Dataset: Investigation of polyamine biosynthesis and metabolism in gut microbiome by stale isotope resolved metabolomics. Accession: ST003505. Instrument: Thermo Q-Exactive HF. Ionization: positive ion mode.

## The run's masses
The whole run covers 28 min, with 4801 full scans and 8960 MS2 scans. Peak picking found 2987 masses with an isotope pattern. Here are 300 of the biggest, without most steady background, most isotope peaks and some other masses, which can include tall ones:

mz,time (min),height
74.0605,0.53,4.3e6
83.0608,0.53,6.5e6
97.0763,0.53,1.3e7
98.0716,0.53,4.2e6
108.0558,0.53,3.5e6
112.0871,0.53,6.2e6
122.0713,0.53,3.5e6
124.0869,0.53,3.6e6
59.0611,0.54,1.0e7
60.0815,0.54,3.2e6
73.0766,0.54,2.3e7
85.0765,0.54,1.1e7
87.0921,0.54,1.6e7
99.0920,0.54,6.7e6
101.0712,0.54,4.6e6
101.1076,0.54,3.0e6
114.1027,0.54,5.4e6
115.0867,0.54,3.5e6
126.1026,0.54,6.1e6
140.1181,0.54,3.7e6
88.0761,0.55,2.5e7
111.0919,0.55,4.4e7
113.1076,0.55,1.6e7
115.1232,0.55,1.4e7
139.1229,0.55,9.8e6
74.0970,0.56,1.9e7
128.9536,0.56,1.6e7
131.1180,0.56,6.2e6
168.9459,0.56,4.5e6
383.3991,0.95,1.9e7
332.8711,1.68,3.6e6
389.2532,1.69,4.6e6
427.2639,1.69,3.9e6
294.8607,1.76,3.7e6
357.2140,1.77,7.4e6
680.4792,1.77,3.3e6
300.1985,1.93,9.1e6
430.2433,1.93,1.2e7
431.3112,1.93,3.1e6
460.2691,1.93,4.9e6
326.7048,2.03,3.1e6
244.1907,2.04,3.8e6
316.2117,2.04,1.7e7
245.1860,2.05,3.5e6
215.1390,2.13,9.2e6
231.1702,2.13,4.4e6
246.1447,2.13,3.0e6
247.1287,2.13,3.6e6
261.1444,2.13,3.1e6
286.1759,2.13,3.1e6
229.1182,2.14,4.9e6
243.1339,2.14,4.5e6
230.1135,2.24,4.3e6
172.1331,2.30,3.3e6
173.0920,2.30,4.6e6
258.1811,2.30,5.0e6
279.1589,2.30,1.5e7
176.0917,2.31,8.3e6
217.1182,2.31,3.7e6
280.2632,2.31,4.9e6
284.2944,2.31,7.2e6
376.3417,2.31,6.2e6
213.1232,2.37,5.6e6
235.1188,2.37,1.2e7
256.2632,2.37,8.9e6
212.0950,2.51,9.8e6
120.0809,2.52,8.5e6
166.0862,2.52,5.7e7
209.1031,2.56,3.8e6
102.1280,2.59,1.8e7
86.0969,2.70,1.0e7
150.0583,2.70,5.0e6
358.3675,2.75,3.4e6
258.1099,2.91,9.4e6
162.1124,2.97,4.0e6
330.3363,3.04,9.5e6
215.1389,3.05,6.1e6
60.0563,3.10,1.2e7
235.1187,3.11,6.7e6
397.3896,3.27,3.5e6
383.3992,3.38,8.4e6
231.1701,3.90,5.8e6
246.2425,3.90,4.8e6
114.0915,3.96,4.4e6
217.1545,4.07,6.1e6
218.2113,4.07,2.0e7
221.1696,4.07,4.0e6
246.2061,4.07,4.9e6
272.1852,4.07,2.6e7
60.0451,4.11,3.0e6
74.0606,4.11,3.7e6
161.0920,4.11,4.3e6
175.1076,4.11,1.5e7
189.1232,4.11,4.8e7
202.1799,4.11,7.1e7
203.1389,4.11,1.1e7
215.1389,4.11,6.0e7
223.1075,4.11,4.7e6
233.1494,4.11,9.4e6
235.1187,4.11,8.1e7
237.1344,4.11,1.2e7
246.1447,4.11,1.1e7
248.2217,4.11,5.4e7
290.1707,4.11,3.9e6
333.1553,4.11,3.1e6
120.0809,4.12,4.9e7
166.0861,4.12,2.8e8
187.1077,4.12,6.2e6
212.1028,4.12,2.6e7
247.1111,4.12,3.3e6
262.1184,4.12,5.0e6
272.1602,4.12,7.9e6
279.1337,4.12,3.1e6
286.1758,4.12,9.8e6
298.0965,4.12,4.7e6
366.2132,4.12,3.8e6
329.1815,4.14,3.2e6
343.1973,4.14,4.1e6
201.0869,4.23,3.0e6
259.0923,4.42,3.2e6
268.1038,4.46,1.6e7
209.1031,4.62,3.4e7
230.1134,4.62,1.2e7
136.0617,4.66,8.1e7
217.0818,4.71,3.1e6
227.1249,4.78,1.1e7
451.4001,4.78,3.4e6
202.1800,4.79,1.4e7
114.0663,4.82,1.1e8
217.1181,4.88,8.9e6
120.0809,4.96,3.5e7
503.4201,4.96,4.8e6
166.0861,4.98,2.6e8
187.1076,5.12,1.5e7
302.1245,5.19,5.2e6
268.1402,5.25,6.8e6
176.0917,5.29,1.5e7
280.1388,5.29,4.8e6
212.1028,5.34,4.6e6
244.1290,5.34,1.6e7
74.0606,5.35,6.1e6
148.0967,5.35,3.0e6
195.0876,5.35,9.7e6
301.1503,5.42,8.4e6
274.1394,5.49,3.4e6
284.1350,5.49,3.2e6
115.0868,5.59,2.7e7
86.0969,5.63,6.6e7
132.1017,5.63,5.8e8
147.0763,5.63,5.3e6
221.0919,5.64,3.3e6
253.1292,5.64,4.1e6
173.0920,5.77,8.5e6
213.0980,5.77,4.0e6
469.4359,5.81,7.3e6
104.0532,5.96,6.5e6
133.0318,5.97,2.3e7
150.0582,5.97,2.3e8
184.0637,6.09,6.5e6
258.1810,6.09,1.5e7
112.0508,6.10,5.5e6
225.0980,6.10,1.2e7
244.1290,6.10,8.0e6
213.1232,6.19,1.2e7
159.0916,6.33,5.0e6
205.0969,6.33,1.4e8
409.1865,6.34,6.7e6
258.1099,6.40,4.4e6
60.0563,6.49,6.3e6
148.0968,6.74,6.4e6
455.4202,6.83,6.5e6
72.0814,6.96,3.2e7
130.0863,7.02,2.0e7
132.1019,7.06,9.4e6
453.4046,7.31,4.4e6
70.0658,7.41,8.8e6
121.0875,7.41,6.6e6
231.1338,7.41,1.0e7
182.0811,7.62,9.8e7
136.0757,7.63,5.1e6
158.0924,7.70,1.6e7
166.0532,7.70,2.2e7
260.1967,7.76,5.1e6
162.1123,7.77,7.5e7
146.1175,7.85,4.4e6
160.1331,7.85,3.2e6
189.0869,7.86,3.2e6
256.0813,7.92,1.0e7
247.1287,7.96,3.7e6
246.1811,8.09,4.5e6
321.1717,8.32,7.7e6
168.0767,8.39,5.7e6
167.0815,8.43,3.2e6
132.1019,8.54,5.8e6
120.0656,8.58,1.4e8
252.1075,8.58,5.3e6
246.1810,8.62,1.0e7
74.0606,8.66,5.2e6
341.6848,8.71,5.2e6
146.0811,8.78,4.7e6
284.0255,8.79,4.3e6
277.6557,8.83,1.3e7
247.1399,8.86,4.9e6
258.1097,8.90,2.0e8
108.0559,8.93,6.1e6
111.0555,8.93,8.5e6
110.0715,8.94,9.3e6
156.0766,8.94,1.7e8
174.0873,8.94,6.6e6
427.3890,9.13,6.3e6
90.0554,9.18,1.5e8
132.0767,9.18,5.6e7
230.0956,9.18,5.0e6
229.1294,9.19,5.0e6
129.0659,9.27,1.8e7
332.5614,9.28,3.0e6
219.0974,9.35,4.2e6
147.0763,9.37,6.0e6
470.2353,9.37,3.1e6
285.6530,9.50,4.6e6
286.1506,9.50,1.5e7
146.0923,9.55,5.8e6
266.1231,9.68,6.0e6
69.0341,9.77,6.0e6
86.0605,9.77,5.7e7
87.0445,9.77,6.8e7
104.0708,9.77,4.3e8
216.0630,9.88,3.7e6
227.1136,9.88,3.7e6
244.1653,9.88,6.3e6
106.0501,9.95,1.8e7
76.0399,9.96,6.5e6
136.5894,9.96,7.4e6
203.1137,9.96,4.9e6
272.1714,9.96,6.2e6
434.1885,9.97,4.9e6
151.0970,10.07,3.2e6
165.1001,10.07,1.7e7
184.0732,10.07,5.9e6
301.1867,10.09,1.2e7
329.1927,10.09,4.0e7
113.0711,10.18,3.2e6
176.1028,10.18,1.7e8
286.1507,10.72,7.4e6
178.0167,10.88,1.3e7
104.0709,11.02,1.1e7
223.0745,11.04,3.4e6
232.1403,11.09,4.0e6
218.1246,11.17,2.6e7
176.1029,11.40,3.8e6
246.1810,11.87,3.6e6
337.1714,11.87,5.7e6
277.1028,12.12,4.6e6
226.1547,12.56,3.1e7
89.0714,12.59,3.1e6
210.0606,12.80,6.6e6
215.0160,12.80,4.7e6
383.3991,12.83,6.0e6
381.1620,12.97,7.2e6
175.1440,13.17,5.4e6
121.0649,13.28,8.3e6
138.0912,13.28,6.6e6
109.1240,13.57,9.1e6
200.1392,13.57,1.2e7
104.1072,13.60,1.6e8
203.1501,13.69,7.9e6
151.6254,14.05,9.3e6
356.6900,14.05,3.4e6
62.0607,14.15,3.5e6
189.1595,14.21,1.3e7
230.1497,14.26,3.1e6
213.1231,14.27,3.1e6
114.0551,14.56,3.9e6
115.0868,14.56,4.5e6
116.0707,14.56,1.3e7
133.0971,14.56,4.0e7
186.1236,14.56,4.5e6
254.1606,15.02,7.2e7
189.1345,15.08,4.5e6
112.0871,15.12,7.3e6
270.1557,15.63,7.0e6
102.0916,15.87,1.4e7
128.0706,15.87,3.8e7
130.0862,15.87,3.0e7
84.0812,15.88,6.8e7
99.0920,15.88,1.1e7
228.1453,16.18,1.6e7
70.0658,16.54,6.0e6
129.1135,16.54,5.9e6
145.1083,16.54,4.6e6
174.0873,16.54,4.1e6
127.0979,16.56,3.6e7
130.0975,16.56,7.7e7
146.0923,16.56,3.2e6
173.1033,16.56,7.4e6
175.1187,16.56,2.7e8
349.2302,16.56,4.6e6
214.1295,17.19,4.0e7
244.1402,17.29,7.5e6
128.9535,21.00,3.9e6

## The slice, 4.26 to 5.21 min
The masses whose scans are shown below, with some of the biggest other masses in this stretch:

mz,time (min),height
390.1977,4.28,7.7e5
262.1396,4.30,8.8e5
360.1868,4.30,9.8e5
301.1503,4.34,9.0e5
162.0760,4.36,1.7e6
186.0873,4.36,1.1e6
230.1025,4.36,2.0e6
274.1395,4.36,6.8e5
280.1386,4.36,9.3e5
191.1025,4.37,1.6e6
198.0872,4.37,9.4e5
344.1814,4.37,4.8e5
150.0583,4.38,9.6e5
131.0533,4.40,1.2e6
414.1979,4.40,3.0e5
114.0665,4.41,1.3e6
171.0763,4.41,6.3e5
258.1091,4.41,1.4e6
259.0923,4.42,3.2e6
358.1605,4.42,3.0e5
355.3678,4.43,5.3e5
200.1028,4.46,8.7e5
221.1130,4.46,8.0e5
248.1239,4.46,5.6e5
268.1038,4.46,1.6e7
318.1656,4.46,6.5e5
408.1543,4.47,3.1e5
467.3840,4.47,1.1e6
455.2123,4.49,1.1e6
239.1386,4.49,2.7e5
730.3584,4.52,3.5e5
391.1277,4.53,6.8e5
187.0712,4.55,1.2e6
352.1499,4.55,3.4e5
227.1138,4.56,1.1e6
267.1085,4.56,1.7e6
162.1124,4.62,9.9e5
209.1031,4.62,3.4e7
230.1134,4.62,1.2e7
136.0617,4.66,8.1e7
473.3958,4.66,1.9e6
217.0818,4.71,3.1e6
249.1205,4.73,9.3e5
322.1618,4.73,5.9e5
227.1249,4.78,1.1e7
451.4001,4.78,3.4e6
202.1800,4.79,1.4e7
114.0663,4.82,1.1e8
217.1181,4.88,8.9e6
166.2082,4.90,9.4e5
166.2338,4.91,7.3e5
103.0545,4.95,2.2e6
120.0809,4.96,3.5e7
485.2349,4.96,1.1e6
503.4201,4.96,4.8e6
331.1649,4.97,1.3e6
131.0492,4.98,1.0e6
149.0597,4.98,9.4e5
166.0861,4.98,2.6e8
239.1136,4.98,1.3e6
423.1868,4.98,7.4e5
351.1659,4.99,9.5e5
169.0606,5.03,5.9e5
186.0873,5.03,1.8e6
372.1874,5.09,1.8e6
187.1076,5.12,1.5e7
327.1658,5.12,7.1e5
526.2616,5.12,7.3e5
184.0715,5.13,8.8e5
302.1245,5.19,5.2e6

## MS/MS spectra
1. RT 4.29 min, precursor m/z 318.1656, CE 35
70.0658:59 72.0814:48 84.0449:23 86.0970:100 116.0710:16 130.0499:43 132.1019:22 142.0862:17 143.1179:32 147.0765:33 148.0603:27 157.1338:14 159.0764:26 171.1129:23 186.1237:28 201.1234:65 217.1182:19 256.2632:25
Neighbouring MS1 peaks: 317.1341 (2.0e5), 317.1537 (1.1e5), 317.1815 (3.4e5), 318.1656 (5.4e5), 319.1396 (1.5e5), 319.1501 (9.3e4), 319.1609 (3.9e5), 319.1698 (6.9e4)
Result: Likely formula C13H23N3O6 ([M+H]+, ion C13H24N3O6+).
Assigned peaks: 70.0658 C4H8N+; 72.0814 C4H10N+; 84.0449 C4H6NO+; 86.0970 C5H12N+; 116.0710 C5H10NO2+; 130.0499 C5H8NO3+; 132.1019 C6H14NO2+; 142.0862 C7H12NO2+; 143.1179 C7H15N2O+; 147.0765 C5H11N2O3+; 148.0603 C5H10NO4+; 157.1338 C8H17N2O+; 159.0764 C6H11N2O3+; 171.1129 C8H15N2O2+; 186.1237 C8H16N3O2+; 201.1234 C9H17N2O3+; 217.1182 C9H17N2O4+
Candidates for C13H23N3O6 [M+H]+, with the chance of each: Gly-Leu-Glu, CC(C)CC(NC(=O)CN)C(=O)NC(CCC(=O)O)C(=O)O, p=7%; Leu-Gly-Glu, CC(C)CC(N)C(=O)NCC(=O)NC(CCC(=O)O)C(=O)O, p=4%; Gly-Ile-Glu, CCC(C)C(NC(=O)CN)C(=O)NC(CCC(=O)O)C(=O)O, p=3%; other, p=86%

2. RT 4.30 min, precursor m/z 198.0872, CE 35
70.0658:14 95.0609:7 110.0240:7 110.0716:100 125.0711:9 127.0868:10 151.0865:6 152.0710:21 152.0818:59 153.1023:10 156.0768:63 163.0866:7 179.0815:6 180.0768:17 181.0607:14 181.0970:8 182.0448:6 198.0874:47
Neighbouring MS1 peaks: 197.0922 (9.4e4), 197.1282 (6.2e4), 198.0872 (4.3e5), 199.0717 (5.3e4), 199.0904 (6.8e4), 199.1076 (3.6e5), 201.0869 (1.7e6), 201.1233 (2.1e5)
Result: [M+H]+ of C8H11N3O3. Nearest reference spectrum N-Acetylhistidine, O=C(C)NC(Cc1cnc[nH]1)C(=O)O; the fit is partial, so an isomer is as likely. Class: Organic acids and derivatives / Carboxylic acids and derivatives.
Assigned peaks: 95.0609 C5H7N2+; 110.0716 C5H8N3+ loss of C3H4O3; 152.0818 C7H10N3O+ loss of CH2O2; 156.0768 C6H10N3O2+ loss of C2H2O; 180.0768 C8H10N3O2+ loss of H2O; 198.0874 C8H12N3O3+ (precursor)

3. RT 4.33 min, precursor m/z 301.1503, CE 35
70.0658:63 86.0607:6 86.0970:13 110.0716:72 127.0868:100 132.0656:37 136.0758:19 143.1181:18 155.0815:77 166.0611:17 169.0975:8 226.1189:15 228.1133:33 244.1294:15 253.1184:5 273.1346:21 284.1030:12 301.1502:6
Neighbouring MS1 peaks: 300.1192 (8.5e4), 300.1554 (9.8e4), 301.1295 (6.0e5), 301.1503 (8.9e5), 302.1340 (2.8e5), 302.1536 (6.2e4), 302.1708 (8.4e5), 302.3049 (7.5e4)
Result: Likely formula C12H20N4O5 ([M+H]+, ion C12H21N4O5+). Likely class: Polypeptides.
Assigned peaks: 70.0658 C4H8N+; 86.0607 C4H8NO+; 86.0970 C5H12N+; 110.0716 C5H8N3+; 127.0868 C6H11N2O+; 132.0656 C5H10NO3+; 136.0758 C8H10NO+; 143.1181 C7H15N2O+; 155.0815 C7H11N2O2+; 166.0611 C7H8N3O2+; 169.0975 C8H13N2O2+; 226.1189 C10H16N3O3+ loss of C2H5NO2; 244.1294 C10H18N3O4+ loss of C2H3NO; 301.1502 C12H21N4O5+ (precursor)
Candidates for C12H20N4O5 [M+H]+, with the chance of each: CC(NC(=O)C1CCCN1C(=O)CN)C(=O)NCC(=O)O (in silico), p=11%; other, p=89%

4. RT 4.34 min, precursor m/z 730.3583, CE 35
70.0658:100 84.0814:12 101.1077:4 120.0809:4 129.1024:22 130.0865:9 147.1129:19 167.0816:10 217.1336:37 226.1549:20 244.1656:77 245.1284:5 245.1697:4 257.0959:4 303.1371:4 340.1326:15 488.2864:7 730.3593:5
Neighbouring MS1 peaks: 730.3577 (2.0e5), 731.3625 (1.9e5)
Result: Low-mass fragments fit 167.0816 C8H11N2O2+, 147.1129 C6H15N2O2+, 130.0865 C6H12NO2+, 129.1024 C6H13N2O+, 84.0814 C5H10N+, 70.0658 C4H8N+. Possible markers: 70.0658 (proline immonium). Formula: undetermined. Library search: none.

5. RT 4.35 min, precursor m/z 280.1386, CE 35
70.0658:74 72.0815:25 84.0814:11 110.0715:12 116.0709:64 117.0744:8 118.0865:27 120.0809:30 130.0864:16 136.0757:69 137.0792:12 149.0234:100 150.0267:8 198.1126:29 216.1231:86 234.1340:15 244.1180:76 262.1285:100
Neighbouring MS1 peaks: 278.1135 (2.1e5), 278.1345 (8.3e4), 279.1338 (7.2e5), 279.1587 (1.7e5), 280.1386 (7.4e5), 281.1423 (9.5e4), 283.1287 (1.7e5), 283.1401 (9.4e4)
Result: Likely formula C11H21NO7 ([M+H]+, ion C11H22NO7+). Likely class: Carboxylic acids and derivatives.
Assigned peaks: 70.0658 C4H8N+; 72.0815 C4H10N+; 84.0814 C5H10N+; 116.0709 C5H10NO2+; 118.0865 C5H12NO2+; 120.0809 C8H10N+; 130.0864 C6H12NO2+; 136.0757 C8H10NO+; 149.0234 C8H5O3+; 198.1126 C10H16NO3+; 216.1231 C10H18NO4+ loss of CH2O2 + H2O; 234.1340 C10H20NO5+ loss of CH2O2; 244.1180 C11H18NO5+ loss of 2 H2O; 262.1285 C11H20NO6+ loss of H2O

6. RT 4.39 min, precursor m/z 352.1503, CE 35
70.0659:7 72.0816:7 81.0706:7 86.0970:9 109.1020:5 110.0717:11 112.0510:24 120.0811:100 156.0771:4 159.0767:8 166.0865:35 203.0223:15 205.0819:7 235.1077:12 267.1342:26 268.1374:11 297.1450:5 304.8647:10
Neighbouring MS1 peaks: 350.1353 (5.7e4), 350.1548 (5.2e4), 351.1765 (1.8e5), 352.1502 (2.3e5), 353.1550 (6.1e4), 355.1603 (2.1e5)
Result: Likely formula C16H21N3O6 ([M+H]+, ion C16H22N3O6+).
Assigned peaks: 70.0659 C4H8N+; 72.0816 C4H10N+; 81.0706 C6H9+; 86.0970 C5H12N+; 109.1020 C8H13+; 110.0717 C5H8N3+; 112.0510 C4H6N3O+; 120.0811 C8H10N+; 156.0771 C6H10N3O2+; 159.0767 C6H11N2O3+; 166.0865 C9H12NO2+; 205.0819 C7H13N2O5+; 235.1077 C12H15N2O3+; 267.1342 C13H19N2O4+ loss of C3H3NO2; 297.1450 C14H21N2O5+ loss of C2HNO

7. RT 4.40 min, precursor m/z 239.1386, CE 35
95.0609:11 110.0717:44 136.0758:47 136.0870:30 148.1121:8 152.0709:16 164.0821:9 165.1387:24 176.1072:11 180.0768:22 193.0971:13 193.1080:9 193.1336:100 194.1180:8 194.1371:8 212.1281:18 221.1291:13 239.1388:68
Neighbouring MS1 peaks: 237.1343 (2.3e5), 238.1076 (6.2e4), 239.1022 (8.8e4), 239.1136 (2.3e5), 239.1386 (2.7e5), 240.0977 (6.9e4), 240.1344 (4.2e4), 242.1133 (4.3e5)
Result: Likely NCCCNC(Cc1ccc(O)cc1)C(=O)O or a close isomer (C12H18N2O3, [M+H]+). The spectrum may be mixed.
Assigned peaks: 95.0609 C5H7N2+; 136.0758 C8H10NO+; 148.1121 C10H14N+ loss of C2H5NO3; 152.0709 C8H10NO2+ loss of C4H9NO; 165.1387 C10H17N2+ loss of C2H2O3; 176.1072 C11H14NO+ loss of CH5NO2; 193.0971 C10H13N2O2+ loss of C2H6O; 193.1336 C11H17N2O+ loss of CH2O2; 194.1180 C11H16NO2+ loss of CH3NO; 212.1281 C11H18NO3+ loss of HCN; 221.1291 C12H17N2O2+ loss of H2O; 239.1388 C12H19N2O3+ (precursor)
Candidates for C12H18N2O3 [M+H]+, with the chance of each: NCCCNC(Cc1ccc(O)cc1)C(=O)O, p=49%; other, p=51%

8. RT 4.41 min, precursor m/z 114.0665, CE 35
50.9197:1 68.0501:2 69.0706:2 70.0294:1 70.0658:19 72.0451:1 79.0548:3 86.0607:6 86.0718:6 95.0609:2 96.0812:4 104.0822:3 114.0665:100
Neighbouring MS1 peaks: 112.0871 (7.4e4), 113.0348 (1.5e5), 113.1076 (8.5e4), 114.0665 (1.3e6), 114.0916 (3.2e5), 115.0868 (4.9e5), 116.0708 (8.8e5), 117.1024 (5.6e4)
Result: The ion is C4H8N3O+.

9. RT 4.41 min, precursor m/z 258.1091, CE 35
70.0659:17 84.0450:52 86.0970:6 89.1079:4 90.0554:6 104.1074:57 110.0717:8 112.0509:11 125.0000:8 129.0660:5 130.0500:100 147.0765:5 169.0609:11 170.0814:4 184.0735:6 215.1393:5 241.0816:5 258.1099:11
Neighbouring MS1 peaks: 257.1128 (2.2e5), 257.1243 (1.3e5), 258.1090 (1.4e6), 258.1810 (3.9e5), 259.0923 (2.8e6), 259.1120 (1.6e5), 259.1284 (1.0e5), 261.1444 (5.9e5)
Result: Tentative composition C8H21NO6P+.
Assigned peaks: 70.0659 C4H8N+; 84.0450 C4H6NO+; 86.0970 C5H12N+; 90.0554 C3H8NO2+; 104.1074 C5H14NO+; 125.0000 C2H6O4P+; 130.0500 C5H8NO3+; 184.0735 C5H15NO4P+ loss of C3H6O2; 258.1099 C8H21NO6P+ (precursor)

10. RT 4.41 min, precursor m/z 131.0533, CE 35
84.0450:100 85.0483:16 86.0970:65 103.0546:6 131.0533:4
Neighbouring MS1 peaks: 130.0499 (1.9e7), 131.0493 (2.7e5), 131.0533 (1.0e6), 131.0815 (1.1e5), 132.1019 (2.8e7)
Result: Likely formula C5H7NO3 ([M+H]+, ion C5H8NO3+). What was isolated is the M+1 isotope of that ion.

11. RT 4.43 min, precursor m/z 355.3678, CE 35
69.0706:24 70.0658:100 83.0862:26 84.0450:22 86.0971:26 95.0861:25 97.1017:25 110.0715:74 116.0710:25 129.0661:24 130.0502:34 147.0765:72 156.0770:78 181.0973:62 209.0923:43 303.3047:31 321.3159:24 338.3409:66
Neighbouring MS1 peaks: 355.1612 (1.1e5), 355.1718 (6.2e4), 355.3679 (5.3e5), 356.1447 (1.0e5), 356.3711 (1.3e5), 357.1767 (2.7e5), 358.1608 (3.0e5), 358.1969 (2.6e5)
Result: The ion is C22H47N2O+. This ion alone may not settle the call.

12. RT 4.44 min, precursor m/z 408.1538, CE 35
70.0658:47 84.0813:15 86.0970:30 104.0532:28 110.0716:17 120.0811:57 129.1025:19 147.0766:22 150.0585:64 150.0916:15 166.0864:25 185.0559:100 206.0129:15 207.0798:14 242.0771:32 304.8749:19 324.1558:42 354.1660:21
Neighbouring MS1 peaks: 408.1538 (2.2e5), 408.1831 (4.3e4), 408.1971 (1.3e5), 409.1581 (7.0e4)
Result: Low-mass fragments fit 150.0916 C9H12NO+, 147.0766 C5H11N2O3+, 129.1025 C6H13N2O+, 120.0811 C8H10N+, 110.0716 C5H8N3+, 86.0970 C5H12N+, 84.0813 C5H10N+, 70.0658 C4H8N+. Possible markers: 120.0811 (phenylalanine immonium), 110.0716 (histidine immonium), 86.0970 (leucine or isoleucine immonium). Formula: undetermined. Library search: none.

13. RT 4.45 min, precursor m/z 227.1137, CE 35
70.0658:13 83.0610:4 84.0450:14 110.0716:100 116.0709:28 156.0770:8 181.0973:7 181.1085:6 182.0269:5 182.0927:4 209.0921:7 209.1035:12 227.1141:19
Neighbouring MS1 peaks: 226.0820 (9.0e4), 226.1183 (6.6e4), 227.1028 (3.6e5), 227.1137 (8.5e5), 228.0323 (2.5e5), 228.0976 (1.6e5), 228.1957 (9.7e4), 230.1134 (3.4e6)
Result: Level 3: related to the [M+H]+ ion of Histidinyl-Isoleucine, CCC(C)C(NC(=O)C(N)Cc1c[nH]cn1)C(=O)O, with -C3H6 (-42.0470 Da). Ion C9H15N4O3+, neutral C9H14N4O3. The formula is firmer than the structure.
Assigned peaks: 70.0658 C4H8N+; 83.0610 C4H7N2+; 84.0450 C4H6NO+; 110.0716 C5H8N3+; 156.0770 C6H10N3O2+ loss of C3H5NO; 181.1085 C8H13N4O+ loss of CH2O2; 209.1035 C9H13N4O2+ loss of H2O; 227.1141 C9H15N4O3+ (precursor)

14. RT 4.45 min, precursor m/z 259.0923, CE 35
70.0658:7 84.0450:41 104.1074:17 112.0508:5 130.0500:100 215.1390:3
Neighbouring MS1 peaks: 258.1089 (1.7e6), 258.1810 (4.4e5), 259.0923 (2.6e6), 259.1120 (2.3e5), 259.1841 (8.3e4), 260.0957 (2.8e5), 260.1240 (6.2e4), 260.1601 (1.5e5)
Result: The ion is C10H15N2O6+. Likely class: Carboxylic acids and derivatives.
Assigned peaks: 70.0658 C4H8N+; 84.0450 C4H6NO+; 130.0500 C5H8NO3+

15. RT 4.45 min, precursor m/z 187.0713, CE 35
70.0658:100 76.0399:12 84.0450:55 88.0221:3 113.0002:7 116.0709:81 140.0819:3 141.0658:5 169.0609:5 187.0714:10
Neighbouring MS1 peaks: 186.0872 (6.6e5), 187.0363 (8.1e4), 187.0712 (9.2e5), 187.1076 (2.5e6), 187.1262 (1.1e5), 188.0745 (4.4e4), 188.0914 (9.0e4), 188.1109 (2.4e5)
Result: The ion is C7H11N2O4+.
Assigned peaks: 70.0658 C4H8N+; 76.0399 C2H6NO2+; 84.0450 C4H6NO+; 116.0709 C5H10NO2+ loss of C2HNO2; 141.0658 C6H9N2O2+ loss of CH2O2; 169.0609 C7H9N2O3+ loss of H2O; 187.0714 C7H11N2O4+ (precursor)

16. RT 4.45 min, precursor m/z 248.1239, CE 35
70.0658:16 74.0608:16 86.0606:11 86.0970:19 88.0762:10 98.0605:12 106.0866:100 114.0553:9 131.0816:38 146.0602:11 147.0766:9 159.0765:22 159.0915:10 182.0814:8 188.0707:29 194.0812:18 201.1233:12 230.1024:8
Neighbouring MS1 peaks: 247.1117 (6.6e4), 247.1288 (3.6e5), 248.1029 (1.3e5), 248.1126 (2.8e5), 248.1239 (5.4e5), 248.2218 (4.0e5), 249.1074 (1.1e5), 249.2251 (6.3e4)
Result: Likely formula C9H17N3O5 ([M+H]+, ion C9H18N3O5+).
Assigned peaks: 70.0658 C4H8N+; 74.0608 C3H8NO+; 86.0606 C4H8NO+; 86.0970 C5H12N+; 88.0762 C4H10NO+; 98.0605 C5H8NO+; 106.0866 C4H12NO2+; 114.0553 C5H8NO2+; 131.0816 C5H11N2O2+; 147.0766 C5H11N2O3+; 159.0765 C6H11N2O3+ loss of C3H7NO2

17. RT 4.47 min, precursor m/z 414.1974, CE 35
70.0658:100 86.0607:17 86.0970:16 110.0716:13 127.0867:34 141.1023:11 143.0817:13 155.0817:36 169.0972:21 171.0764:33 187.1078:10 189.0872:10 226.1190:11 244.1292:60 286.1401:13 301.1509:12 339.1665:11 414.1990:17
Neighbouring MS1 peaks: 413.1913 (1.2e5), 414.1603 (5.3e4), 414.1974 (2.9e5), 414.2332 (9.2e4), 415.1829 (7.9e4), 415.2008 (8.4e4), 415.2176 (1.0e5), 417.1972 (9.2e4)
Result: Likely formula C17H27N5O7 ([M+H]+, ion C17H28N5O7+). Likely class: Polypeptides.
Assigned peaks: 70.0658 C4H8N+; 86.0607 C4H8NO+; 86.0970 C5H12N+; 110.0716 C5H8N3+; 127.0867 C6H11N2O+; 141.1023 C7H13N2O+; 143.0817 C6H11N2O2+; 155.0817 C7H11N2O2+; 169.0972 C8H13N2O2+; 171.0764 C7H11N2O3+; 187.1078 C8H15N2O3+; 189.0872 C7H13N2O4+; 226.1190 C10H16N3O3+; 244.1292 C10H18N3O4+; 286.1401 C12H20N3O5+; 301.1509 C12H21N4O5+; 339.1665 C15H23N4O5+ loss of C2H5NO2; 414.1990 C17H28N5O7+ (precursor)
Candidates for C17H27N5O7 [M+H]+, with the chance of each: CC(NC(=O)C1CCCN1C(=O)CNC(=O)C1CC(O)CN1)C(=O)NCC(=O)O (in silico), p=17%; other, p=83%

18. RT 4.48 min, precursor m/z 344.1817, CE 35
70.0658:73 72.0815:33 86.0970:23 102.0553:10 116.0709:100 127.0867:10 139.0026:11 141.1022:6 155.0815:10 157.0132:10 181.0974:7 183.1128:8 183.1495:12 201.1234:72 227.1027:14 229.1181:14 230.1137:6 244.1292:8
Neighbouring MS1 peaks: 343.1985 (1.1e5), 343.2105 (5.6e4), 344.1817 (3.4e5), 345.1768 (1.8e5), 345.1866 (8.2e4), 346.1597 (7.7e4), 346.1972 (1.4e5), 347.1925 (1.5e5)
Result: Likely formula C15H25N3O6 ([M+H]+, ion C15H26N3O6+). Likely class: Carboxylic acids and derivatives.
Assigned peaks: 70.0658 C4H8N+; 72.0815 C4H10N+; 86.0970 C5H12N+; 102.0553 C4H8NO2+; 116.0709 C5H10NO2+; 127.0867 C6H11N2O+; 141.1022 C7H13N2O+; 155.0815 C7H11N2O2+; 157.0132 C6H5O5+; 181.0974 C9H13N2O2+; 183.1128 C9H15N2O2+; 183.1495 C10H19N2O+; 201.1234 C9H17N2O3+; 227.1027 C10H15N2O4+; 229.1181 C10H17N2O4+; 230.1137 C9H16N3O4+; 244.1292 C10H18N3O4+
Candidates for C15H25N3O6 [M+H]+, with the chance of each: CC(C)C(NC(=O)C(N)C(C)C(=O)O)C(=O)N1CCCC1C(=O)O (in silico), p=7%; Glu-Val-Pro, CC(C)C(NC(=O)C(N)CCC(=O)O)C(=O)N1CCCC1C(=O)O, p=3%; other, p=90%

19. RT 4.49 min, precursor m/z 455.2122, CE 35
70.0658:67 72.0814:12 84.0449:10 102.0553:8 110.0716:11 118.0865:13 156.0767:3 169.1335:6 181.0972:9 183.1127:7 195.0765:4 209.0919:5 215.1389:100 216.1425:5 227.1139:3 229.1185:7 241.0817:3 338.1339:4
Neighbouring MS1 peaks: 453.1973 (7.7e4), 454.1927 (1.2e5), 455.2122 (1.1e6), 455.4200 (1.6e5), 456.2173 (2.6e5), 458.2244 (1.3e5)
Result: Likely formula C20H30N4O8 ([M+H]+, ion C20H31N4O8+).
Assigned peaks: 70.0658 C4H8N+; 72.0814 C4H10N+; 84.0449 C4H6NO+; 102.0553 C4H8NO2+; 110.0716 C5H8N3+; 118.0865 C5H12NO2+; 169.1335 C9H17N2O+; 181.0972 C9H13N2O2+; 183.1127 C9H15N2O2+; 195.0765 C9H11N2O3+; 209.0919 C10H13N2O3+; 215.1389 C10H19N2O3+; 229.1185 C10H17N2O4+
Candidates, with the chance of each: CC(C)C(NC(=O)C1CCCN1C(=O)C(CCC(=O)O)NC(=O)C1CCC(=O)N1)C(=O)O as [M+H]+ (in silico), p=13%; CC(C)C(NC(=O)C1CCCN1C(=O)C(CCC(=O)O)NC(=O)C(N)CCC(=O)O)C(=O)O as [M+H-H2O]+ (in silico), p=3%; other, p=84%

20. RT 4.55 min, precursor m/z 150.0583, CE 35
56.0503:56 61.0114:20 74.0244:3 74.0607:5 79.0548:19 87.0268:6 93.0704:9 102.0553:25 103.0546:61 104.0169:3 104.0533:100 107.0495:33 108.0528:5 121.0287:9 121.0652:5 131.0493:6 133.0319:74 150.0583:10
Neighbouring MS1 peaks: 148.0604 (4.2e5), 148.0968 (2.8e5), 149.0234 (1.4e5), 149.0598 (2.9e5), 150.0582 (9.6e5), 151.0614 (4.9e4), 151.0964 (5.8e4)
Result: Likely Methionine, CSCCC(N)C(=O)O (C5H11NO2S, [M+H]+). Likely class: Carboxylic acids and derivatives.
Assigned peaks: 56.0503 C3H6N+ loss of C2H6O2S; 61.0114 C2H5S+ loss of C3H7NO2; 74.0607 C3H8NO+ loss of C2H4OS; 87.0268 C4H7S+ loss of CH5NO2; 102.0553 C4H8NO2+ loss of CH4S; 104.0533 C4H10NS+ loss of CH2O2; 133.0319 C5H9O2S+ loss of NH3; 150.0583 C5H12NO2S+ (precursor)
Candidates for C5H11NO2S [M+H]+, with the chance of each: Methionine, CSCCC(N)C(=O)O, p=83%; other, p=17%

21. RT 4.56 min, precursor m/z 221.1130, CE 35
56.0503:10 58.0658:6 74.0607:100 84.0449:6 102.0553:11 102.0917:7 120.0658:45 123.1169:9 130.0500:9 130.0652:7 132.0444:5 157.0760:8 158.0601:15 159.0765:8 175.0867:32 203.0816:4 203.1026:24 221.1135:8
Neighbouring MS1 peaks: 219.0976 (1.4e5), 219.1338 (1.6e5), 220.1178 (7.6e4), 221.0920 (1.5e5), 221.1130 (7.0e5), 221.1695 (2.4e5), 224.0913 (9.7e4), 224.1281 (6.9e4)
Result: Likely threonyl-threonine, CC(O)C(N)C(=O)NC(C(=O)O)C(C)O or a close isomer (C8H16N2O5, [M+H]+).
Assigned peaks: 56.0503 C3H6N+; 58.0658 C3H8N+; 74.0607 C3H8NO+; 84.0449 C4H6NO+; 102.0553 C4H8NO2+; 102.0917 C5H12NO+; 120.0658 C4H10NO3+; 130.0500 C5H8NO3+ loss of C3H9NO2; 132.0444 C8H6NO+; 159.0765 C6H11N2O3+ loss of C2H6O2; 203.1026 C8H15N2O4+ loss of H2O; 221.1135 C8H17N2O5+ (precursor)

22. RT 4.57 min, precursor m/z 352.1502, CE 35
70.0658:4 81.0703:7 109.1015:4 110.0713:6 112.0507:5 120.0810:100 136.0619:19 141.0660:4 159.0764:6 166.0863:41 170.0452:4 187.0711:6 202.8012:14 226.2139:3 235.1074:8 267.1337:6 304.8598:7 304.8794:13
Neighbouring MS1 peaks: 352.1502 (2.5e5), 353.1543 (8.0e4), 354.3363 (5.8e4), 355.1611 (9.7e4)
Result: Tentative composition C16H22N3O6+.
Assigned peaks: 70.0658 C4H8N+; 81.0703 C6H9+; 110.0713 C5H8N3+; 112.0507 C4H6N3O+; 120.0810 C8H10N+; 141.0660 C6H9N2O2+; 159.0764 C6H11N2O3+; 166.0863 C9H12NO2+; 187.0711 C7H11N2O4+; 235.1074 C12H15N2O3+; 267.1337 C13H19N2O4+ loss of C3H3NO2
Candidates for C16H21N3O6 [M+H]+, with the chance of each: Glu-Gly-Phe, NC(CCC(=O)O)C(=O)NCC(=O)NC(Cc1ccccc1)C(=O)O, p=17%; Ala-Asp-Phe, CC(N)C(=O)NC(CC(=O)O)C(=O)NC(Cc1ccccc1)C(=O)O, p=9%; Asp-Ala-Phe, CC(NC(=O)C(N)CC(=O)O)C(=O)NC(Cc1ccccc1)C(=O)O, p=6%; Gly-Glu-Phe, NCC(=O)NC(CCC(=O)O)C(=O)NC(Cc1ccccc1)C(=O)O, p=5%; NC(CCC(=O)NCC(=O)NC(Cc1ccccc1)C(=O)O)C(=O)O (in silico), p=3%; other, p=60%

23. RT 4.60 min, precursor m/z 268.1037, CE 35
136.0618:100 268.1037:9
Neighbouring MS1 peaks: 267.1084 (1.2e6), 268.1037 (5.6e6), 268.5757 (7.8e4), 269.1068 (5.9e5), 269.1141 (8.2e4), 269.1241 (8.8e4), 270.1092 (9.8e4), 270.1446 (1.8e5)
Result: Likely Adenosine, Nc1ncnc2c1ncn2C1OC(CO)C(O)C1O (C10H13N5O4, [M+H]+). Likely class: Purine nucleosides.
Assigned peaks: 136.0618 C5H6N5+ protonated adenine; 268.1037 C10H14N5O4+ (precursor)
Candidates for C10H13N5O4 [M+H]+, with the chance of each: Adenosine, Nc1ncnc2c1ncn2C1OC(CO)C(O)C1O, p=70%; other, p=30%

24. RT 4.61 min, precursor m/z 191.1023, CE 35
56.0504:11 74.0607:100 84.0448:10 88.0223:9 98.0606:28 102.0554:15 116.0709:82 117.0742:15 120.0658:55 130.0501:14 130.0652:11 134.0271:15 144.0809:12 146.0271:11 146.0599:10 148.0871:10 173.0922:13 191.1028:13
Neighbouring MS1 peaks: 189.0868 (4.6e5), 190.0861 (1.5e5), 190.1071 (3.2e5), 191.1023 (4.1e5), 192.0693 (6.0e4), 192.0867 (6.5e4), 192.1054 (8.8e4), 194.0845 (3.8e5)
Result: Tentatively alanyl-threonine, CC(N)C(=O)NC(C(=O)O)C(C)O or a related isomer (C7H14N2O4, [M+H]+). Likely class: Carboxylic acids and derivatives.
Assigned peaks: 56.0504 C3H6N+; 74.0607 C3H8NO+; 84.0448 C4H6NO+; 98.0606 C5H8NO+ loss of C2H7NO3; 102.0554 C4H8NO2+ loss of C3H7NO2; 116.0709 C5H10NO2+ loss of C2H5NO2; 120.0658 C4H10NO3+ loss of C3H5NO; 130.0501 C5H8NO3+ loss of C2H7NO; 173.0922 C7H13N2O3+ loss of H2O; 191.1028 C7H15N2O4+ (precursor)

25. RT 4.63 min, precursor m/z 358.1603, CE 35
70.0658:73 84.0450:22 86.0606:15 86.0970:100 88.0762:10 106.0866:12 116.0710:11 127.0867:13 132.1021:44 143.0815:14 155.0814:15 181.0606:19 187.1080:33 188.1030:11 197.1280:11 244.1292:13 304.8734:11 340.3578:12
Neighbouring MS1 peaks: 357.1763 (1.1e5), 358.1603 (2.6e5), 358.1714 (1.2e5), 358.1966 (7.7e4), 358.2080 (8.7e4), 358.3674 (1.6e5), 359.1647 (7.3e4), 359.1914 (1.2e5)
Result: Tentative composition C15H24N3O7+. This ion alone may not settle the call. The spectrum may be mixed.
Assigned peaks: 70.0658 C4H8N+; 84.0450 C4H6NO+; 86.0606 C4H8NO+; 86.0970 C5H12N+; 88.0762 C4H10NO+; 106.0866 C4H12NO2+; 116.0710 C5H10NO2+; 127.0867 C6H11N2O+; 132.1021 C6H14NO2+; 143.0815 C6H11N2O2+; 155.0814 C7H11N2O2+; 181.0606 C8H9N2O3+; 187.1080 C8H15N2O3+; 188.1030 C7H14N3O3+; 197.1280 C10H17N2O2+; 244.1292 C10H18N3O4+

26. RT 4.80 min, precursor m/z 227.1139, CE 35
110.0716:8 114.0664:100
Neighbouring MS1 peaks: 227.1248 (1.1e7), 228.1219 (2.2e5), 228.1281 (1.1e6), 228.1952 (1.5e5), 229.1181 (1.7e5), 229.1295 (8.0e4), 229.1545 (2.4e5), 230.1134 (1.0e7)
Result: Likely formula C9H14N4O3 ([M+H]+, ion C9H15N4O3+).
Assigned peaks: 110.0716 C5H8N3+; 114.0664 C4H8N3O+

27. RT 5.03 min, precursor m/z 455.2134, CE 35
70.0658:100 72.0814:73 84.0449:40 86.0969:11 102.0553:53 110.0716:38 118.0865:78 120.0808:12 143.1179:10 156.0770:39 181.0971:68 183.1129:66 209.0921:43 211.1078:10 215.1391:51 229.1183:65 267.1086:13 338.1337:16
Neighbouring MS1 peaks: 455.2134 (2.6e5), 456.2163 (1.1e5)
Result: Likely formula C20H30N4O8 ([M+H]+, ion C20H31N4O8+).
Assigned peaks: 70.0658 C4H8N+; 72.0814 C4H10N+; 84.0449 C4H6NO+; 86.0969 C5H12N+; 102.0553 C4H8NO2+; 110.0716 C5H8N3+; 118.0865 C5H12NO2+; 120.0808 C8H10N+; 143.1179 C7H15N2O+; 156.0770 C6H10N3O2+; 181.0971 C9H13N2O2+; 183.1129 C9H15N2O2+; 209.0921 C10H13N2O3+; 211.1078 C10H15N2O3+; 215.1391 C10H19N2O3+; 229.1183 C10H17N2O4+
Candidates, with the chance of each: CC(C)C(NC(=O)C1CCCN1C(=O)C(CCC(=O)O)NC(=O)C1CCC(=O)N1)C(=O)O as [M+H]+ (in silico), p=13%; CC(C)C(NC(=O)C1CCCN1C(=O)C(CCC(=O)O)NC(=O)C(N)CCC(=O)O)C(=O)O as [M+H-H2O]+ (in silico), p=3%; other, p=84%

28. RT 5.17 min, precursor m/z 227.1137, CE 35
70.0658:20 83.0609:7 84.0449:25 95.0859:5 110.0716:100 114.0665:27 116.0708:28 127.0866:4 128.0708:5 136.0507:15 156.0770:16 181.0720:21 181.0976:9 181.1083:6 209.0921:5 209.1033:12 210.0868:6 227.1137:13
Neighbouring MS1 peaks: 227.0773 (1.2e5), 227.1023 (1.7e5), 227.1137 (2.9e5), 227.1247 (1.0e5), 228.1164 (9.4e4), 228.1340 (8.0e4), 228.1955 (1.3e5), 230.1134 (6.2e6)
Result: Low-mass fragments fit 156.0770 C6H10N3O2+, 128.0708 C6H10NO2+, 116.0708 C5H10NO2+, 114.0665 C4H8N3O+, 110.0716 C5H8N3+, 84.0449 C4H6NO+, 83.0609 C4H7N2+, 70.0658 C4H8N+. Possible markers: 110.0716 (histidine immonium), 84.0449 (glutamate or glutamine fragment), 70.0658 (proline immonium). Formula: undetermined. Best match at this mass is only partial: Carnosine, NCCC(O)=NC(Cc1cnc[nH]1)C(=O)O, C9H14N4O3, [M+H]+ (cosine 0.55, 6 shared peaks). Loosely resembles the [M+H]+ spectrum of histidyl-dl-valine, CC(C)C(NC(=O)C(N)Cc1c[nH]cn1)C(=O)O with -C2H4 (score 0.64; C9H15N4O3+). The spectrum may be mixed.

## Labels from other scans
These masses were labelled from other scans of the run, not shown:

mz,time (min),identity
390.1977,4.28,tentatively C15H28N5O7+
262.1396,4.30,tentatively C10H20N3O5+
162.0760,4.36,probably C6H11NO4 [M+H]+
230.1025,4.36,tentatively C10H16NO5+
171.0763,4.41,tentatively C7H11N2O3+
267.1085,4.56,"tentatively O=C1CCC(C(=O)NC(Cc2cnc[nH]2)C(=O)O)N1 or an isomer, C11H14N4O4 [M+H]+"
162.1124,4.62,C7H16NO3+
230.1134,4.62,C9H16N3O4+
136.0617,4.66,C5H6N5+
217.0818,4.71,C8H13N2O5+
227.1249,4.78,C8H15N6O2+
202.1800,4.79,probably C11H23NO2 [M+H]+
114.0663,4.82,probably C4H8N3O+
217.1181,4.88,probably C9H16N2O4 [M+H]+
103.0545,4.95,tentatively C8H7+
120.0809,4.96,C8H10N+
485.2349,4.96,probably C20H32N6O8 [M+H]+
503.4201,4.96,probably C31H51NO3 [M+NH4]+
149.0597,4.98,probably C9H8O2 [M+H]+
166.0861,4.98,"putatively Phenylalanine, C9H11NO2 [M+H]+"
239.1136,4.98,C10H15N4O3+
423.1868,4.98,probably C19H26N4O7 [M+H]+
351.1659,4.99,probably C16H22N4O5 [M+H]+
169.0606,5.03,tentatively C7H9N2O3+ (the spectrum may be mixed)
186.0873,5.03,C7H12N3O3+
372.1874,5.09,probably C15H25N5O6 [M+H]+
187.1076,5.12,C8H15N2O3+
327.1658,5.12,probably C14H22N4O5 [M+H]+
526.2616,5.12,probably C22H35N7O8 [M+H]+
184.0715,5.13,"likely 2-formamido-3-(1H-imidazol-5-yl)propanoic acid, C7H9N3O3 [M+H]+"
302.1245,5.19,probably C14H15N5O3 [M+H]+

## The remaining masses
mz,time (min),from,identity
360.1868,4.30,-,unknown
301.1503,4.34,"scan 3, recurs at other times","probably C12H20N4O5 [M+H]+ (perhaps background, or a peak's tail)"
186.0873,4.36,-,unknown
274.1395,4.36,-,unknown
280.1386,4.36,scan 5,probably C11H21NO7 [M+H]+
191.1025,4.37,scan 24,"tentatively alanyl-threonine or an isomer, C7H14N2O4 [M+H]+"
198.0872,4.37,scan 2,"tentatively N-Acetylhistidine or an isomer, C8H11N3O3 [M+H]+"
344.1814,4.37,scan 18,probably C15H25N3O6 [M+H]+
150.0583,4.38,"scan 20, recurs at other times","likely Methionine, C5H11NO2S [M+H]+ (perhaps background, or a peak's tail)"
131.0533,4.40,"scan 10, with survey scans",probably an isotope peak of 130.0499
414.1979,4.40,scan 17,probably C17H27N5O7 [M+H]+
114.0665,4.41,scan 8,probably C4H8N3O+
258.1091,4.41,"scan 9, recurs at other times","tentatively C8H21NO6P+ (perhaps background, or a peak's tail)"
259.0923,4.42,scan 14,C10H15N2O6+
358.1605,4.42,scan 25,tentatively C15H24N3O7+ (the spectrum may be mixed)
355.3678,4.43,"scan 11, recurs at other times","probably C22H47N2O+ (perhaps background, or a peak's tail)"
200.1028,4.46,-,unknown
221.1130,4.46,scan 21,"likely threonyl-threonine or an isomer, C8H16N2O5 [M+H]+"
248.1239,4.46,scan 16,probably C9H17N3O5 [M+H]+
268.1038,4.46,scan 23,"likely Adenosine, C10H13N5O4 [M+H]+"
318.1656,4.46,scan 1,probably C13H23N3O6 [M+H]+
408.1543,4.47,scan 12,unknown
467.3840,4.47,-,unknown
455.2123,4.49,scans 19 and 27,probably C20H30N4O8 [M+H]+
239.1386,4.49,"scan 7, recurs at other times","likely NCCCNC(Cc1ccc(O)cc1)C(=O)O or an isomer, C12H18N2O3 [M+H]+ (the spectrum may be mixed) (perhaps background, or a peak's tail)"
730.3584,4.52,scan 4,unknown
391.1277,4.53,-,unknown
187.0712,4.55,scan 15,C7H11N2O4+
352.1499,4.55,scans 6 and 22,probably C16H21N3O6 [M+H]+
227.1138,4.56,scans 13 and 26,probably C9H14N4O3 [M+H]+
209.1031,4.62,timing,probably [M+H-H2O]+ of the molecule that gives 227.1138 (C9H14N4O3)
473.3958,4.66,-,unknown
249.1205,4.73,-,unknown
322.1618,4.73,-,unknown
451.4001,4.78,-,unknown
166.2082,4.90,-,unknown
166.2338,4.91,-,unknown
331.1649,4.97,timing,probably [2M+H]+ of the molecule that gives 166.0861 (putatively Phenylalanine)
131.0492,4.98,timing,probably [M+H-H2O]+ of the molecule that gives 149.0597 (C9H8O2)

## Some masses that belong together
- At 4.56 min, 2 masses probably come from one molecule, C9H14N4O3: 227.1138 [M+H]+ and 209.1031 [M+H-H2O]+.
- At 4.98 min, 2 masses probably come from one molecule, putatively Phenylalanine (C9H11NO2): 166.0861 [M+H]+ and 331.1649 [2M+H]+.
- At 4.98 min, 2 masses probably come from one molecule, C9H8O2: 149.0597 [M+H]+ and 131.0492 [M+H-H2O]+.